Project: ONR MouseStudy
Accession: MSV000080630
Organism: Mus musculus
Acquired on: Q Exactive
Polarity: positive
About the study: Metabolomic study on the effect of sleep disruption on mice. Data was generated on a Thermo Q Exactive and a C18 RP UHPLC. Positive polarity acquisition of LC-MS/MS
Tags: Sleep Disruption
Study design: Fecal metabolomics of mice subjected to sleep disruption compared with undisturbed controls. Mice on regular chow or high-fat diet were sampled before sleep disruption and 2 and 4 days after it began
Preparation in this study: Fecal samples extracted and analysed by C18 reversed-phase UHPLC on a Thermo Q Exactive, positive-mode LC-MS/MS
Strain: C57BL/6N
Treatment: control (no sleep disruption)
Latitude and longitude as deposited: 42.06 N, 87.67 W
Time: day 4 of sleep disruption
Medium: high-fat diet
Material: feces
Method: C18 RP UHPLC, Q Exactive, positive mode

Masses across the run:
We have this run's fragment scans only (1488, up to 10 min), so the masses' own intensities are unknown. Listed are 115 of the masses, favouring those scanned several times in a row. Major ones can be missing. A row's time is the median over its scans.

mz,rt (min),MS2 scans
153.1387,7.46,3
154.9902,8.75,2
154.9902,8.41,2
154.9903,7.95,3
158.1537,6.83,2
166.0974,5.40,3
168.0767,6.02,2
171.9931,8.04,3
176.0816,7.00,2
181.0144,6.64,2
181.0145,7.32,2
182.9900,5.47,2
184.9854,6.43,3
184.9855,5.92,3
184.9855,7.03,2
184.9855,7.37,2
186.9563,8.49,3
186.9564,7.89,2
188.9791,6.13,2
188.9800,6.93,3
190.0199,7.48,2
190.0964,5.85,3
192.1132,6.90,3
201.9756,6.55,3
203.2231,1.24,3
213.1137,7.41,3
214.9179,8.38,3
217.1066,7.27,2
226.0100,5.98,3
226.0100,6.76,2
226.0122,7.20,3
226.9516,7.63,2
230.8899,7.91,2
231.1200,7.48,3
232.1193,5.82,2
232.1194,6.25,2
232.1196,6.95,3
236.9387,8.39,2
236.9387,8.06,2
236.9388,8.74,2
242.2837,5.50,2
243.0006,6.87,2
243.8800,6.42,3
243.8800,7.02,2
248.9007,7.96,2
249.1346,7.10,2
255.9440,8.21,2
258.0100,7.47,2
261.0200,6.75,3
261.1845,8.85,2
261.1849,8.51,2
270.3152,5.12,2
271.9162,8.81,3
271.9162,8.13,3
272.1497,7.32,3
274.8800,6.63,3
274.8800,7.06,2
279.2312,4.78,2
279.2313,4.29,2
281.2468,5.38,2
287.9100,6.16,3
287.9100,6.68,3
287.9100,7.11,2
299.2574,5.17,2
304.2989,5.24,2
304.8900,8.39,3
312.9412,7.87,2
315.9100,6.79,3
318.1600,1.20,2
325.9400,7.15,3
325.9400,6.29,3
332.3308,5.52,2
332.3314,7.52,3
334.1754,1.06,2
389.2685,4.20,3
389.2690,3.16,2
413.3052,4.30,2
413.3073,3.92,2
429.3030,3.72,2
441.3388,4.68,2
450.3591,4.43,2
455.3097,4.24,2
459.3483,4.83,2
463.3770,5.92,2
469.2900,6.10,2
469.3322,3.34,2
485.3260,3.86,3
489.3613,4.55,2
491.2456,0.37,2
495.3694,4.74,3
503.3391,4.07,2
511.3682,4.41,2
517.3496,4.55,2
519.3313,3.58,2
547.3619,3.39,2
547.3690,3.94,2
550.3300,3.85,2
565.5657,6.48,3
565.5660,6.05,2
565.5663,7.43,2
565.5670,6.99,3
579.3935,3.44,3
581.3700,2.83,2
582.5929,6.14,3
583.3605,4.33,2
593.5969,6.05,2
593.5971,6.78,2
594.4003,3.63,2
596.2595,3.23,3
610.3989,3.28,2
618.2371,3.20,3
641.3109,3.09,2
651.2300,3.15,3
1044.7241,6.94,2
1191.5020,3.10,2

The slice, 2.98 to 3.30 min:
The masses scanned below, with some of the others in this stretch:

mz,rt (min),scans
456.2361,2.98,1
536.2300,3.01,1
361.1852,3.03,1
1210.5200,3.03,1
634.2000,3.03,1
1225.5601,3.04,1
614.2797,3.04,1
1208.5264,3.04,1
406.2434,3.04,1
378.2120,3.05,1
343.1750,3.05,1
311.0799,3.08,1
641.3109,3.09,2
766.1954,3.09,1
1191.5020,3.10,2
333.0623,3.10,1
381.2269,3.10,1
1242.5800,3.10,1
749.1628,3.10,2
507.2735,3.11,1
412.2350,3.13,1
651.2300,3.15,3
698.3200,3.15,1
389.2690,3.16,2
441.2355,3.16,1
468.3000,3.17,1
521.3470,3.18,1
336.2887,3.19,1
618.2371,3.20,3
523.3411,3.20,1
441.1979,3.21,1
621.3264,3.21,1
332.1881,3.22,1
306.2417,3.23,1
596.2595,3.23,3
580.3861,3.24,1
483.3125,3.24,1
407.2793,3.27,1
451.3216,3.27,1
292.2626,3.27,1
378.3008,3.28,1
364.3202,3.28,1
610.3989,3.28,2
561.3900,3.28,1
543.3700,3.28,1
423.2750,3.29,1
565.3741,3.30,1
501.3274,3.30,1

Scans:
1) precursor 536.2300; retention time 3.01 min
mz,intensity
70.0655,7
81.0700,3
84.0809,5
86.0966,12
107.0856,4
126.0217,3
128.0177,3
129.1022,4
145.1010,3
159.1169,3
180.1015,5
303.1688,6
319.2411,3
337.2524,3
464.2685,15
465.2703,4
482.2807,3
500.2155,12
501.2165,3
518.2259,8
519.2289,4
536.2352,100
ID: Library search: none. No formula scored well. Low-mass fragments fit 159.1169 C12H15+, 145.1010 C11H13+, 107.0856 C8H11+, 86.0966 C5H12N+, 84.0809 C5H10N+, 81.0700 C6H9+, 70.0655 C4H8N+. Often a marker: 86.0966 (leucine or isoleucine immonium), 84.0809 (lysine or pipecolate immonium), 70.0655 (proline immonium); isomers are possible.

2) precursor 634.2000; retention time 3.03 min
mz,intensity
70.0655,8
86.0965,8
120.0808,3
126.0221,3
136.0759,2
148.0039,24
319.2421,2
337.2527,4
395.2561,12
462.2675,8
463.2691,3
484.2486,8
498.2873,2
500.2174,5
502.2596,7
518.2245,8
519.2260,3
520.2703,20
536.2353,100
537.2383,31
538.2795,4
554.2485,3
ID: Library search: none. No formula scored well. Low-mass fragments fit 86.0965 C5H12N+, 70.0655 C4H8N+.

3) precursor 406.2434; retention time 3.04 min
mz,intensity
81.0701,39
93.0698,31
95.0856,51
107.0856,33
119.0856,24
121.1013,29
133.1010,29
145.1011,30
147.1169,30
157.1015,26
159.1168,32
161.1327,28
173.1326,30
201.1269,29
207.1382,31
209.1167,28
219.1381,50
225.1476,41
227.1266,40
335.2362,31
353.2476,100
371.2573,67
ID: Best ion formula, uncertain: C19H36NO8+. This spectrum alone may not be enough to confirm it.
Peak formulas, by exact mass: 81.0701: C6H9+; 93.0698: C7H9+; 95.0856: C7H11+; 107.0856: C8H11+; 119.0856: C9H11+; 133.1010: C10H13+; 145.1011: C11H13+; 147.1169: C11H15+; 157.1015: C12H13+; 159.1168: C12H15+; 161.1327: C12H17+; 173.1326: C13H17+; 201.1269: C14H17O+; 207.1382: C13H19O2+; 209.1167: C12H17O3+; 219.1381: C14H19O2+; 225.1476: C13H21O3+ (C6H15NO5 lost); 227.1266: C12H19O4+ (C7H17NO4 lost)

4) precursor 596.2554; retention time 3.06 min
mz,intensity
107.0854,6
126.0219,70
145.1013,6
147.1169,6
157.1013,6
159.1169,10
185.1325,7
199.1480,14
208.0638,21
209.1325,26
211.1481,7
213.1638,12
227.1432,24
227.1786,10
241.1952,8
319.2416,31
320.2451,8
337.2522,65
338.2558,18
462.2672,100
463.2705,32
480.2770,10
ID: Tentatively 3-Sulfocholyltaurine, CC(CCC(=O)NCCS(=O)(=O)O)C1CCC2C3C(O)CC4CC(OS(=O)(=O)O)CCC4(C)C3CC(O)C12C or a related isomer (C26H45NO10S2, [M+H]+). Likely class: Steroids and steroid derivatives.
Chance of each structure for C26H45NO10S2 [M+H]+: 3-Sulfocholyltaurine, CC(CCC(=O)NCCS(=O)(=O)O)C1CCC2C3C(O)CC4CC(OS(=O)(=O)O)CCC4(C)C3CC(O)C12C 40%; CC(CCC(=O)NCCS(=O)(=O)O)C1CCC2C3C(OS(=O)(=O)O)CC4CC(O)CCC4(C)C3CC(O)C12C 13%; CC(CCC(=O)NCCS(=O)(=O)O)C1CCC2C3C(OS(=O)(=O)O)C(O)C4CC(O)CCC4(C)C3CCC12C 6%; none of these 41%
Peak formulas, by exact mass: 107.0854: C8H11+; 126.0219: C2H8NO3S+; 145.1013: C11H13+; 147.1169: C11H15+; 157.1013: C12H13+; 159.1169: C12H15+; 185.1325: C14H17+; 199.1480: C15H19+; 208.0638: C7H14NO4S+; 209.1325: C16H17+; 211.1481: C16H19+; 213.1638: C16H21+; 227.1432: C16H19O+; 227.1786: C17H23+; 241.1952: C18H25+; 319.2416: C24H31+; 337.2522: C24H33O+; 462.2672: C22H40NO9+ (C4H6OS2 lost)

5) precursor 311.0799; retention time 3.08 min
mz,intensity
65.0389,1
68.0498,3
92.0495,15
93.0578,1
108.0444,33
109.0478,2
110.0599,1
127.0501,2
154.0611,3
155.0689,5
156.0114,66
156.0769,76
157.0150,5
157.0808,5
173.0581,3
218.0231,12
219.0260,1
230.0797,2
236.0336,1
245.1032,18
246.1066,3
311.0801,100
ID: C12H14N4O4S, seen as [M+H]+. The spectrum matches Sulfadimethoxine, COc1cc(NS(=O)(=O)c2ccc(N)cc2)nc(OC)n1 (MSI level 2). The spectrum does not separate it from Sulfadoxine (COc1ncnc(NS(=O)(=O)c2ccc(N)cc2)c1OC). Compound class: Benzenoids > Benzene and substituted derivatives.
Peak formulas, by exact mass: 65.0389: C5H5+; 92.0495: C6H6N+; 108.0444: C6H6NO+; 110.0599: C6H8NO+; 127.0501: C5H7N2O2+ (C7H8N2O2S lost); 154.0611: C6H8N3O2+ (C6H7NO2S lost); 156.0114: C6H6NO2S+ (C6H9N3O2 lost); 156.0769: C6H10N3O2+ (C6H5NO2S lost); 218.0231: C6H8N3O4S+ (C6H7N lost); 245.1032: C12H13N4O2+ (H2O2S lost); 311.0801: C12H15N4O4S+ precursor

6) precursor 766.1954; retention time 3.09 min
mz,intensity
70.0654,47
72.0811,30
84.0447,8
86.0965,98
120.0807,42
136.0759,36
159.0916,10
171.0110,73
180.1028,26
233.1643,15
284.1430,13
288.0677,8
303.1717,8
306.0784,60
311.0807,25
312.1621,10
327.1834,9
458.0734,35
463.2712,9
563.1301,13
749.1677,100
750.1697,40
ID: Likely Acid Blue 9, CCN(Cc1cccc(S(=O)(=O)O)c1)c1ccc(C(=C2C=CC(=[N+](CC)Cc3cccc(S(=O)(=O)[O-])c3)C=C2)c2ccccc2S(=O)(=O)O)cc1 (C37H36N2O9S3, [M+NH4]+). Likely class: Benzene and substituted derivatives.
Chance of each structure for C37H36N2O9S3 [M+NH4]+: Acid Blue 9, CCN(Cc1cccc(S(=O)(=O)O)c1)c1ccc(C(=C2C=CC(=[N+](CC)Cc3cccc(S(=O)(=O)[O-])c3)C=C2)c2ccccc2S(=O)(=O)O)cc1 72%; CCN(Cc1ccccc1S(=O)(=O)O)c1ccc(C(=C2C=CC(=[N+](CC)Cc3ccccc3S(=O)(=O)O)C=C2)c2ccccc2S(=O)(=O)[O-])cc1 3%; C.I. Acid Green 5, CCN(Cc1cccc(S(=O)(=O)O)c1)c1ccc(C(=C2C=CC(=[N+](CC)Cc3cccc(S(=O)(=O)[O-])c3)C=C2)c2ccc(S(=O)(=O)O)cc2)cc1 3%; none of these 22%
Peak formulas, by exact mass: 70.0654: C4H8N+; 72.0811: C4H10N+; 84.0447: C4H6NO+; 86.0965: C5H12N+; 120.0807: C8H10N+; 136.0759: C8H10NO+; 159.0916: C10H11N2+; 171.0110: C7H7O3S+; 180.1028: C10H14NO2+; 233.1643: C14H21N2O+; 303.1717: C17H23N2O3+; 312.1621: C16H26NO3S+; 563.1301: C29H27N2O6S2+; 749.1677: C37H37N2O9S3+ (NH3 lost)

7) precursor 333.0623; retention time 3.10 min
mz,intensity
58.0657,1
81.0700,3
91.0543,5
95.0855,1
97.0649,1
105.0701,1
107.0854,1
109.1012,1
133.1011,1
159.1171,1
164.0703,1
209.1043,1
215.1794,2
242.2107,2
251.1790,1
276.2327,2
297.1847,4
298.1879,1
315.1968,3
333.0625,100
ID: Appears at about the same time as scan 5, and the two masses fit one molecule, C12H14N4O4S, as [M+H]+ there and [M+Na]+ here. Likely Sulfadimethoxine, COc1cc(NS(=O)(=O)c2ccc(N)cc2)nc(OC)n1 (C12H14N4O4S, [M+Na]+). Likely class: Benzene and substituted derivatives. This ion alone may not settle the call.
Peak formulas, by exact mass: 58.0657: C3H8N+; 81.0700: C6H9+; 91.0543: C7H7+; 95.0855: C7H11+; 97.0649: C6H9O+; 105.0701: C8H9+; 107.0854: C8H11+; 109.1012: C8H13+; 133.1011: C10H13+ (C2HN4NaO4S lost); 164.0703: C9H10NO2+ (C3H4N3NaO2S lost); 209.1043: C9H13N4O2+ (C3HNaO2S lost); 333.0625: C12H14N4NaO4S+ precursor

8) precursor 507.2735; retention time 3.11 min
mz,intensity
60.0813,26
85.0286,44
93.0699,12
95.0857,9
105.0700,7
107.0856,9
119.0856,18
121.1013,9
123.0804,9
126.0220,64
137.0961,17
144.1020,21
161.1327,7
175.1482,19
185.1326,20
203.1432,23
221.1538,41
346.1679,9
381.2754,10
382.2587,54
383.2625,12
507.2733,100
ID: Likely formula C23H42N2O8S ([M+H]+, ion C23H43N2O8S+).
Chance of each structure for C23H42N2O8S [M+H]+: C[N+](C)(C)CC(CC(=O)[O-])OC(=O)CCCCCCCC=CCCCC(=O)NCCS(=O)(=O)O (in silico) 11%; none of these 89%
Peak formulas, by exact mass: 60.0813: C3H10N+; 85.0286: C4H5O2+; 93.0699: C7H9+; 95.0857: C7H11+; 105.0700: C8H9+; 107.0856: C8H11+; 119.0856: C9H11+; 123.0804: C8H11O+; 126.0220: C2H8NO3S+; 137.0961: C9H13O+; 144.1020: C7H14NO2+; 161.1327: C12H17+; 175.1482: C13H19+; 185.1326: C14H17+; 203.1432: C14H19O+; 221.1538: C14H21O2+; 346.1679: C16H28NO5S+ (C7H15NO3 lost); 381.2754: C21H37N2O4+ (C2H6O4S lost); 382.2587: C21H36NO5+ (C2H7NO3S lost); 507.2733: C23H43N2O8S+ precursor

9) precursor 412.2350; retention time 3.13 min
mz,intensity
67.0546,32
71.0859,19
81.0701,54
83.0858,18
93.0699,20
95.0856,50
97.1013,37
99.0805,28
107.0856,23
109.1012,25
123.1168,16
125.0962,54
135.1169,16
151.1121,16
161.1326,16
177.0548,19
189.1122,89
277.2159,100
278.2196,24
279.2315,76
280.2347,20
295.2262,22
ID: Best ion formula, uncertain: C18H38NO7S+.
Peak formulas, by exact mass: 67.0546: C5H7+; 71.0859: C5H11+; 81.0701: C6H9+; 83.0858: C6H11+; 93.0699: C7H9+; 95.0856: C7H11+; 97.1013: C7H13+; 99.0805: C6H11O+; 107.0856: C8H11+; 109.1012: C8H13+; 123.1168: C9H15+; 125.0962: C8H13O+; 135.1169: C10H15+; 151.1121: C10H15O+; 161.1326: C12H17+; 177.0548: C10H9O3+; 189.1122: C9H17O4+

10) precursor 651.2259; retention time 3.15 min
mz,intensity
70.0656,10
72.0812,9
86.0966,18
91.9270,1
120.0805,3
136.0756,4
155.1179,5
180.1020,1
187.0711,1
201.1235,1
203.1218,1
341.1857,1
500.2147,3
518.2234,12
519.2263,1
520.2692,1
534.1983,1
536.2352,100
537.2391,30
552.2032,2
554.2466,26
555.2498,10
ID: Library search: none. No formula scored well. Low-mass fragments fit 86.0966 C5H12N+, 72.0812 C4H10N+, 70.0656 C4H8N+. Often a marker: 86.0966 (leucine or isoleucine immonium); isomers are possible.

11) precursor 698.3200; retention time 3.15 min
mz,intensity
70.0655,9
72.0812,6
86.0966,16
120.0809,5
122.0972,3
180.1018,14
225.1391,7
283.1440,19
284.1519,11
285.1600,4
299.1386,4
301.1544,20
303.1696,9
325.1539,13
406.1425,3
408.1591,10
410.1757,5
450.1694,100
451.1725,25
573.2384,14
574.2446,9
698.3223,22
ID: Likely formula C35H47N5O8S ([M+H]+, ion C35H48N5O8S+). Likely class: Tetrapyrroles and derivatives.
Peak formulas, by exact mass: 70.0655: C4H8N+; 72.0812: C4H10N+; 86.0966: C5H12N+; 120.0809: C8H10N+; 180.1018: C10H14NO2+; 303.1696: C17H23N2O3+; 408.1591: C19H26N3O5S+; 450.1694: C21H28N3O6S+; 698.3223: C35H48N5O8S+ precursor

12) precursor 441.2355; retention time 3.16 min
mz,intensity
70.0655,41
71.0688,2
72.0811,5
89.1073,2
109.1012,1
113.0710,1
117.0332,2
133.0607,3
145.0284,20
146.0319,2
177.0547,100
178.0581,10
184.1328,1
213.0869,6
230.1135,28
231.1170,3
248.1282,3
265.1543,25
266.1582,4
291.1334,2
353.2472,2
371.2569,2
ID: Likely formula C20H32N4O7 ([M+H]+, ion C20H33N4O7+).
Peak formulas, by exact mass: 70.0655: C4H8N+; 72.0811: C4H10N+; 145.0284: C9H5O2+; 177.0547: C10H9O3+; 213.0869: C9H13N2O4+; 230.1135: C9H16N3O4+; 265.1543: C14H21N2O3+ (C6H12N2O4 lost)

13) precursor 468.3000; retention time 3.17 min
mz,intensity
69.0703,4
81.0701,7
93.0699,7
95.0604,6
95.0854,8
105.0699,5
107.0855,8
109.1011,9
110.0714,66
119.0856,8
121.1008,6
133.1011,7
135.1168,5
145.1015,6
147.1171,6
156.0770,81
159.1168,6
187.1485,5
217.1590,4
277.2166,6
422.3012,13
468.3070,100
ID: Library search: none. No formula scored well. Low-mass fragments fit 159.1168 C12H15+, 147.1171 C11H15+, 145.1015 C11H13+, 135.1168 C10H15+, 133.1011 C10H13+, 119.0856 C9H11+, 109.1011 C8H13+, 107.0855 C8H11+, 105.0699 C8H9+, 95.0854 C7H11+, 95.0604 C5H7N2+, 93.0699 C7H9+, 81.0701 C6H9+, 69.0703 C5H9+.

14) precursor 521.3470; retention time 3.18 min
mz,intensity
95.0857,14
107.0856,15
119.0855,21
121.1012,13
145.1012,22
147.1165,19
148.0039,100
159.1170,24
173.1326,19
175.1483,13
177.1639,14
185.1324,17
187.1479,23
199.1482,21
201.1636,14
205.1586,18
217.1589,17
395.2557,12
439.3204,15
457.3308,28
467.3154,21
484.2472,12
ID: Composition C30H49O7+; not identified further.
Peak formulas, by exact mass: 95.0857: C7H11+; 107.0856: C8H11+; 119.0855: C9H11+; 145.1012: C11H13+; 147.1165: C11H15+; 159.1170: C12H15+; 173.1326: C13H17+; 175.1483: C13H19+; 177.1639: C13H21+; 185.1324: C14H17+; 187.1479: C14H19+; 199.1482: C15H19+; 201.1636: C15H21+; 205.1586: C14H21O+; 217.1589: C15H21O+; 439.3204: C29H43O3+; 457.3308: C29H45O4+ (CH2O2 + H2O lost); 467.3154: C30H43O4+ (3 H2O lost)

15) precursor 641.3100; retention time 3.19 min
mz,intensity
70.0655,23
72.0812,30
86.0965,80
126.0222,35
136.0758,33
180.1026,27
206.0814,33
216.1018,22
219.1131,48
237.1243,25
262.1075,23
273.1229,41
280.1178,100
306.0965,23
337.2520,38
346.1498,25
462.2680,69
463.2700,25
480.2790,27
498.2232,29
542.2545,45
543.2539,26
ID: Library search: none. No formula scored well. Low-mass fragments fit 86.0965 C5H12N+, 72.0812 C4H10N+, 70.0655 C4H8N+. Often a marker: 86.0965 (leucine or isoleucine immonium), 70.0655 (proline immonium); isomers are possible.

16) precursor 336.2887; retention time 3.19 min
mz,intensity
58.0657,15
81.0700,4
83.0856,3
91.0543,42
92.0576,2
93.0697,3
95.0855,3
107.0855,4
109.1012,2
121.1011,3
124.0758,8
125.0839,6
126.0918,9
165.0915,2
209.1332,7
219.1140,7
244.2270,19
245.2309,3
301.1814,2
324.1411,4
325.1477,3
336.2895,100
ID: Likely formula C21H38NO2 ([M]+, ion C21H38NO2+).
Chance of each structure for C21H38NO2 [M]+: C[N+](C)(CCCCCCCCCCC(O)CO)Cc1ccccc1 (in silico) 22%; none of these 78%
Peak formulas, by exact mass: 58.0657: C3H8N+; 81.0700: C6H9+; 83.0856: C6H11+; 91.0543: C7H7+; 93.0697: C7H9+; 95.0855: C7H11+; 107.0855: C8H11+; 109.1012: C8H13+; 124.0758: C7H10NO+; 126.0918: C7H12NO+; 165.0915: C10H13O2+ (C11H25N lost); 244.2270: C14H30NO2+ (C7H8 lost); 336.2895: C21H38NO2+ precursor

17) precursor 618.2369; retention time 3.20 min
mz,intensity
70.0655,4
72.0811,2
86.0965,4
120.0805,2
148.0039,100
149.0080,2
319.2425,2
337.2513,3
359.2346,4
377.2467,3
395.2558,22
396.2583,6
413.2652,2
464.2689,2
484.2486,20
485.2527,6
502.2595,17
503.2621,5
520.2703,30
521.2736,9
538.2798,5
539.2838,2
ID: Appears at about the same time as scan 4, and the two masses fit one molecule, C26H45NO10S2, as [M+H]+ there and [M+Na]+ here. Tentatively 3-Sulfocholyltaurine, CC(CCC(=O)NCCS(=O)(=O)O)C1CCC2C3C(O)CC4CC(OS(=O)(=O)O)CCC4(C)C3CC(O)C12C or a related isomer (C26H45NO10S2, [M+Na]+). Likely class: Steroids and steroid derivatives.
Chance of each structure for C26H45NO10S2 [M+Na]+: 3-Sulfocholyltaurine, CC(CCC(=O)NCCS(=O)(=O)O)C1CCC2C3C(O)CC4CC(OS(=O)(=O)O)CCC4(C)C3CC(O)C12C 14%; CC(CCC(=O)NCCS(=O)(=O)O)C1CCC2C3C(OS(=O)(=O)O)CC4CC(O)CCC4(C)C3CC(O)C12C 9%; CC(CCC(=O)NCCS(=O)(=O)O)C1CCC2C3C(OS(=O)(=O)O)C(O)C4CC(O)CCC4(C)C3CCC12C 7%; none of these 70%
Peak formulas, by exact mass: 86.0965: C5H12N+; 520.2703: C26H43NNaO6S+ (H2O4S lost); 538.2798: C26H45NNaO7S+ (SO3 lost)

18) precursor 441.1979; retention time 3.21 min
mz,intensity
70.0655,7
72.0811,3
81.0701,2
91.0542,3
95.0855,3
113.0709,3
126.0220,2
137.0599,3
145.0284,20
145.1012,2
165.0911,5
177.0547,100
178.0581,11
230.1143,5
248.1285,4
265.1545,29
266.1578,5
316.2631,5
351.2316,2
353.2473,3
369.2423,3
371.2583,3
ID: Likely Diferuloyl putrescine, COc1cc(C=CC(=O)NCCCCNC(=O)C=Cc2ccc(O)c(OC)c2)ccc1O (C24H28N2O6, [M+H]+). Likely class: Cinnamic acids and derivatives.
Chance of each structure for C24H28N2O6 [M+H]+: Diferuloyl putrescine, COc1cc(C=CC(=O)NCCCCNC(=O)C=Cc2ccc(O)c(OC)c2)ccc1O 81%; none of these 19%
Peak formulas, by exact mass: 70.0655: C4H8N+; 145.0284: C9H5O2+; 165.0911: C10H13O2+; 177.0547: C10H9O3+ feruloyl acylium; 265.1545: C14H21N2O3+ (C10H8O3 lost)

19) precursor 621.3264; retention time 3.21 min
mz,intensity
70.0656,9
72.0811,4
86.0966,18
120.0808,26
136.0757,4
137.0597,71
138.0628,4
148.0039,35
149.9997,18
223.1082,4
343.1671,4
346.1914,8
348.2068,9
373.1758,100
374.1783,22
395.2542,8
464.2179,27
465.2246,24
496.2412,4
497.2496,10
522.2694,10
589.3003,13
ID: Best ion formula, uncertain: C34H45N4O7+.
Chance of each structure for C34H44N4O7 [M+H]+: CCC1=C(C)C(Cc2[nH]c(C=C3N=C(C=C4NC(=O)C(C)C4C(C)OC)C(C)=C3CCC(=O)O)c(CCC(=O)O)c2C)NC1=O (in silico) 12%; none of these 88%
Peak formulas, by exact mass: 70.0656: C4H8N+; 86.0966: C5H12N+; 120.0808: C8H10N+; 136.0757: C8H10NO+; 137.0597: C8H9O2+; 346.1914: C22H24N3O+; 348.2068: C22H26N3O+; 373.1758: C20H25N2O5+; 395.2542: C21H35N2O5+; 464.2179: C26H30N3O5+ (C8H15NO2 lost); 465.2246: C28H33O6+ (C6H12N4O lost); 497.2496: C27H35N3O6+•; 522.2694: C30H38N2O6+•; 589.3003: C33H41N4O6+ (CH4O lost)

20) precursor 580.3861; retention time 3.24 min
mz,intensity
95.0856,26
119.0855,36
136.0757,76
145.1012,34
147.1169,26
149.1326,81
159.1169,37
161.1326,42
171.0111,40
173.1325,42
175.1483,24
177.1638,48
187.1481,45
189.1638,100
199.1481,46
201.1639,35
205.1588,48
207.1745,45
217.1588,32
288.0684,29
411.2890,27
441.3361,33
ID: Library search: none. No formula scored well. Low-mass fragments fit 173.1325 C13H17+, 161.1326 C12H17+, 159.1169 C12H15+, 149.1326 C11H17+, 147.1169 C11H15+, 145.1012 C11H13+, 119.0855 C9H11+, 95.0856 C7H11+.

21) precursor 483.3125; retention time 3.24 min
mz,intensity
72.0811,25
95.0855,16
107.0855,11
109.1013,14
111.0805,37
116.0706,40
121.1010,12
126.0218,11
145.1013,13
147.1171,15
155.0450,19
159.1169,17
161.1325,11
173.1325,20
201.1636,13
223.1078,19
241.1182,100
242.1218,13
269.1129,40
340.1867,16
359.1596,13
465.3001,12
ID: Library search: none. No formula scored well. Precursor loses H2O to 465.3001. Low-mass fragments fit 173.1325 C13H17+, 161.1325 C12H17+, 159.1169 C12H15+, 155.0450 C6H7N2O3+, 147.1171 C11H15+, 145.1013 C11H13+, 116.0706 C5H10NO2+, 109.1013 C8H13+, 107.0855 C8H11+, 95.0855 C7H11+, 72.0811 C4H10N+.

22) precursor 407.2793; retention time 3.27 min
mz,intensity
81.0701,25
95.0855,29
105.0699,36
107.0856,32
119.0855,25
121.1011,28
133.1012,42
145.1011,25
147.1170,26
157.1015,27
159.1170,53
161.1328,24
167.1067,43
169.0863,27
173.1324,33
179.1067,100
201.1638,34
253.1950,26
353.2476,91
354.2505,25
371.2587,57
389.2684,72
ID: Likely formula C24H38O5 ([M+H]+, ion C24H39O5+). Likely class: Steroids and steroid derivatives.
Peak formulas, by exact mass: 81.0701: C6H9+; 95.0855: C7H11+; 105.0699: C8H9+; 107.0856: C8H11+; 119.0855: C9H11+; 133.1012: C10H13+; 145.1011: C11H13+; 147.1170: C11H15+; 157.1015: C12H13+; 159.1170: C12H15+; 161.1328: C12H17+; 167.1067: C10H15O2+; 169.0863: C9H13O3+; 173.1324: C13H17+; 179.1067: C11H15O2+; 201.1638: C15H21+; 353.2476: C24H33O2+ (3 H2O lost); 371.2587: C24H35O3+ (2 H2O lost); 389.2684: C24H37O4+ (H2O lost)

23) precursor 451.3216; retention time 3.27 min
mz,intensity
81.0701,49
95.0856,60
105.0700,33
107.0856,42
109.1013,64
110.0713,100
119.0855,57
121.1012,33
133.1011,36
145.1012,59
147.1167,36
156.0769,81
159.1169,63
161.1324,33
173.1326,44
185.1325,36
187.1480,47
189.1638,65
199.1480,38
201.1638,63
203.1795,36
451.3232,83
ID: Composition C30H43O3+; not identified further. Likely class: Prenol lipids.
Peak formulas, by exact mass: 81.0701: C6H9+; 95.0856: C7H11+; 105.0700: C8H9+; 107.0856: C8H11+; 109.1013: C8H13+; 119.0855: C9H11+; 133.1011: C10H13+; 145.1012: C11H13+; 147.1167: C11H15+; 159.1169: C12H15+; 161.1324: C12H17+; 173.1326: C13H17+; 185.1325: C14H17+; 187.1480: C14H19+; 189.1638: C14H21+; 199.1480: C15H19+; 201.1638: C15H21+; 203.1795: C15H23+; 451.3232: C30H43O3+ precursor

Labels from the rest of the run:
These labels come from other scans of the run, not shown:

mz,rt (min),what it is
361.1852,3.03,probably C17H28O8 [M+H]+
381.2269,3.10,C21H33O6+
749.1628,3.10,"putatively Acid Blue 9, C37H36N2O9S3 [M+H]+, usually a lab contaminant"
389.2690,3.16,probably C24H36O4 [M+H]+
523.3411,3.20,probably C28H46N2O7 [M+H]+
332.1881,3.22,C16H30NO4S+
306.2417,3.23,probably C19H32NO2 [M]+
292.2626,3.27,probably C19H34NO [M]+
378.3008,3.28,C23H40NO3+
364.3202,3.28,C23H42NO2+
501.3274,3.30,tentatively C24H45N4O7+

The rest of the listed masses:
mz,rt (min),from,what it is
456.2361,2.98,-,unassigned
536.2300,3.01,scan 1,unassigned
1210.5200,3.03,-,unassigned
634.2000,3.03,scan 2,unassigned
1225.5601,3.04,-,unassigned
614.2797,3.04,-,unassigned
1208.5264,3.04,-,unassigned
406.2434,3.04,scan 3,tentatively C19H36NO8+
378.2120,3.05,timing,probably [M+NH4]+ of the molecule that gives 361.1852 (C17H28O8)
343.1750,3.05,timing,probably [M+H-H2O]+ of the molecule that gives 361.1852 (C17H28O8)
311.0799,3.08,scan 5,"putatively Sulfadimethoxine or an isomer, C12H14N4O4S [M+H]+, often an added standard"
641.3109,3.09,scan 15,unassigned
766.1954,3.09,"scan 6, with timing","probably [M+NH4]+ of the molecule that gives 749.1628 (putatively Acid Blue 9), usually a lab contaminant"
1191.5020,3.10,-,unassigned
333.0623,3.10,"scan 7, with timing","probably [M+Na]+ of the molecule that gives 311.0799 (putatively Sulfadimethoxine or an isomer), often an added standard"
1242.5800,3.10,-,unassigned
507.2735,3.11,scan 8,probably C23H42N2O8S [M+H]+
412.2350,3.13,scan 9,tentatively C18H38NO7S+
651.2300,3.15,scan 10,unassigned
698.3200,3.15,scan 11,probably C35H47N5O8S [M+H]+
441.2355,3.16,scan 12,probably C20H32N4O7 [M+H]+
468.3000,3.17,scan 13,unassigned
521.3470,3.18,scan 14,C30H49O7+
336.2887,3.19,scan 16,probably C21H38NO2 [M]+
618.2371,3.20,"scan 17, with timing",probably [M+Na]+ of the molecule that gives 596.2595 (tentatively 3-Sulfocholyltaurine or an isomer)
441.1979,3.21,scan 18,"likely Diferuloyl putrescine, C24H28N2O6 [M+H]+"
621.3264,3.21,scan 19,tentatively C34H45N4O7+
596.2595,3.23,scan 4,"tentatively 3-Sulfocholyltaurine or an isomer, C26H45NO10S2 [M+H]+"
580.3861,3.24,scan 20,unassigned
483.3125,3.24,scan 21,unassigned
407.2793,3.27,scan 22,probably C24H38O5 [M+H]+
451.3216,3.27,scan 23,C30H43O3+
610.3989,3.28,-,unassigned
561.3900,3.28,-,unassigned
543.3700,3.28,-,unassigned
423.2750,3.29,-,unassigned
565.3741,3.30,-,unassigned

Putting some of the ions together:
- At 3.03 min, 3 masses probably come from one molecule, C17H28O8: 361.1852 [M+H]+, 378.2120 [M+NH4]+ and 343.1750 [M+H-H2O]+.
- At 3.08 min, 2 masses probably come from one molecule, putatively Sulfadimethoxine or an isomer (C12H14N4O4S), often an added standard: 311.0799 [M+H]+ and 333.0623 [M+Na]+.
- At 3.10 min, 2 masses probably come from one molecule, putatively Acid Blue 9 (C37H36N2O9S3), usually a lab contaminant: 749.1628 [M+H]+ and 766.1954 [M+NH4]+.
- At 3.23 min, 2 masses probably come from one molecule, tentatively 3-Sulfocholyltaurine or an isomer (C26H45NO10S2): 596.2595 [M+H]+ and 618.2371 [M+Na]+.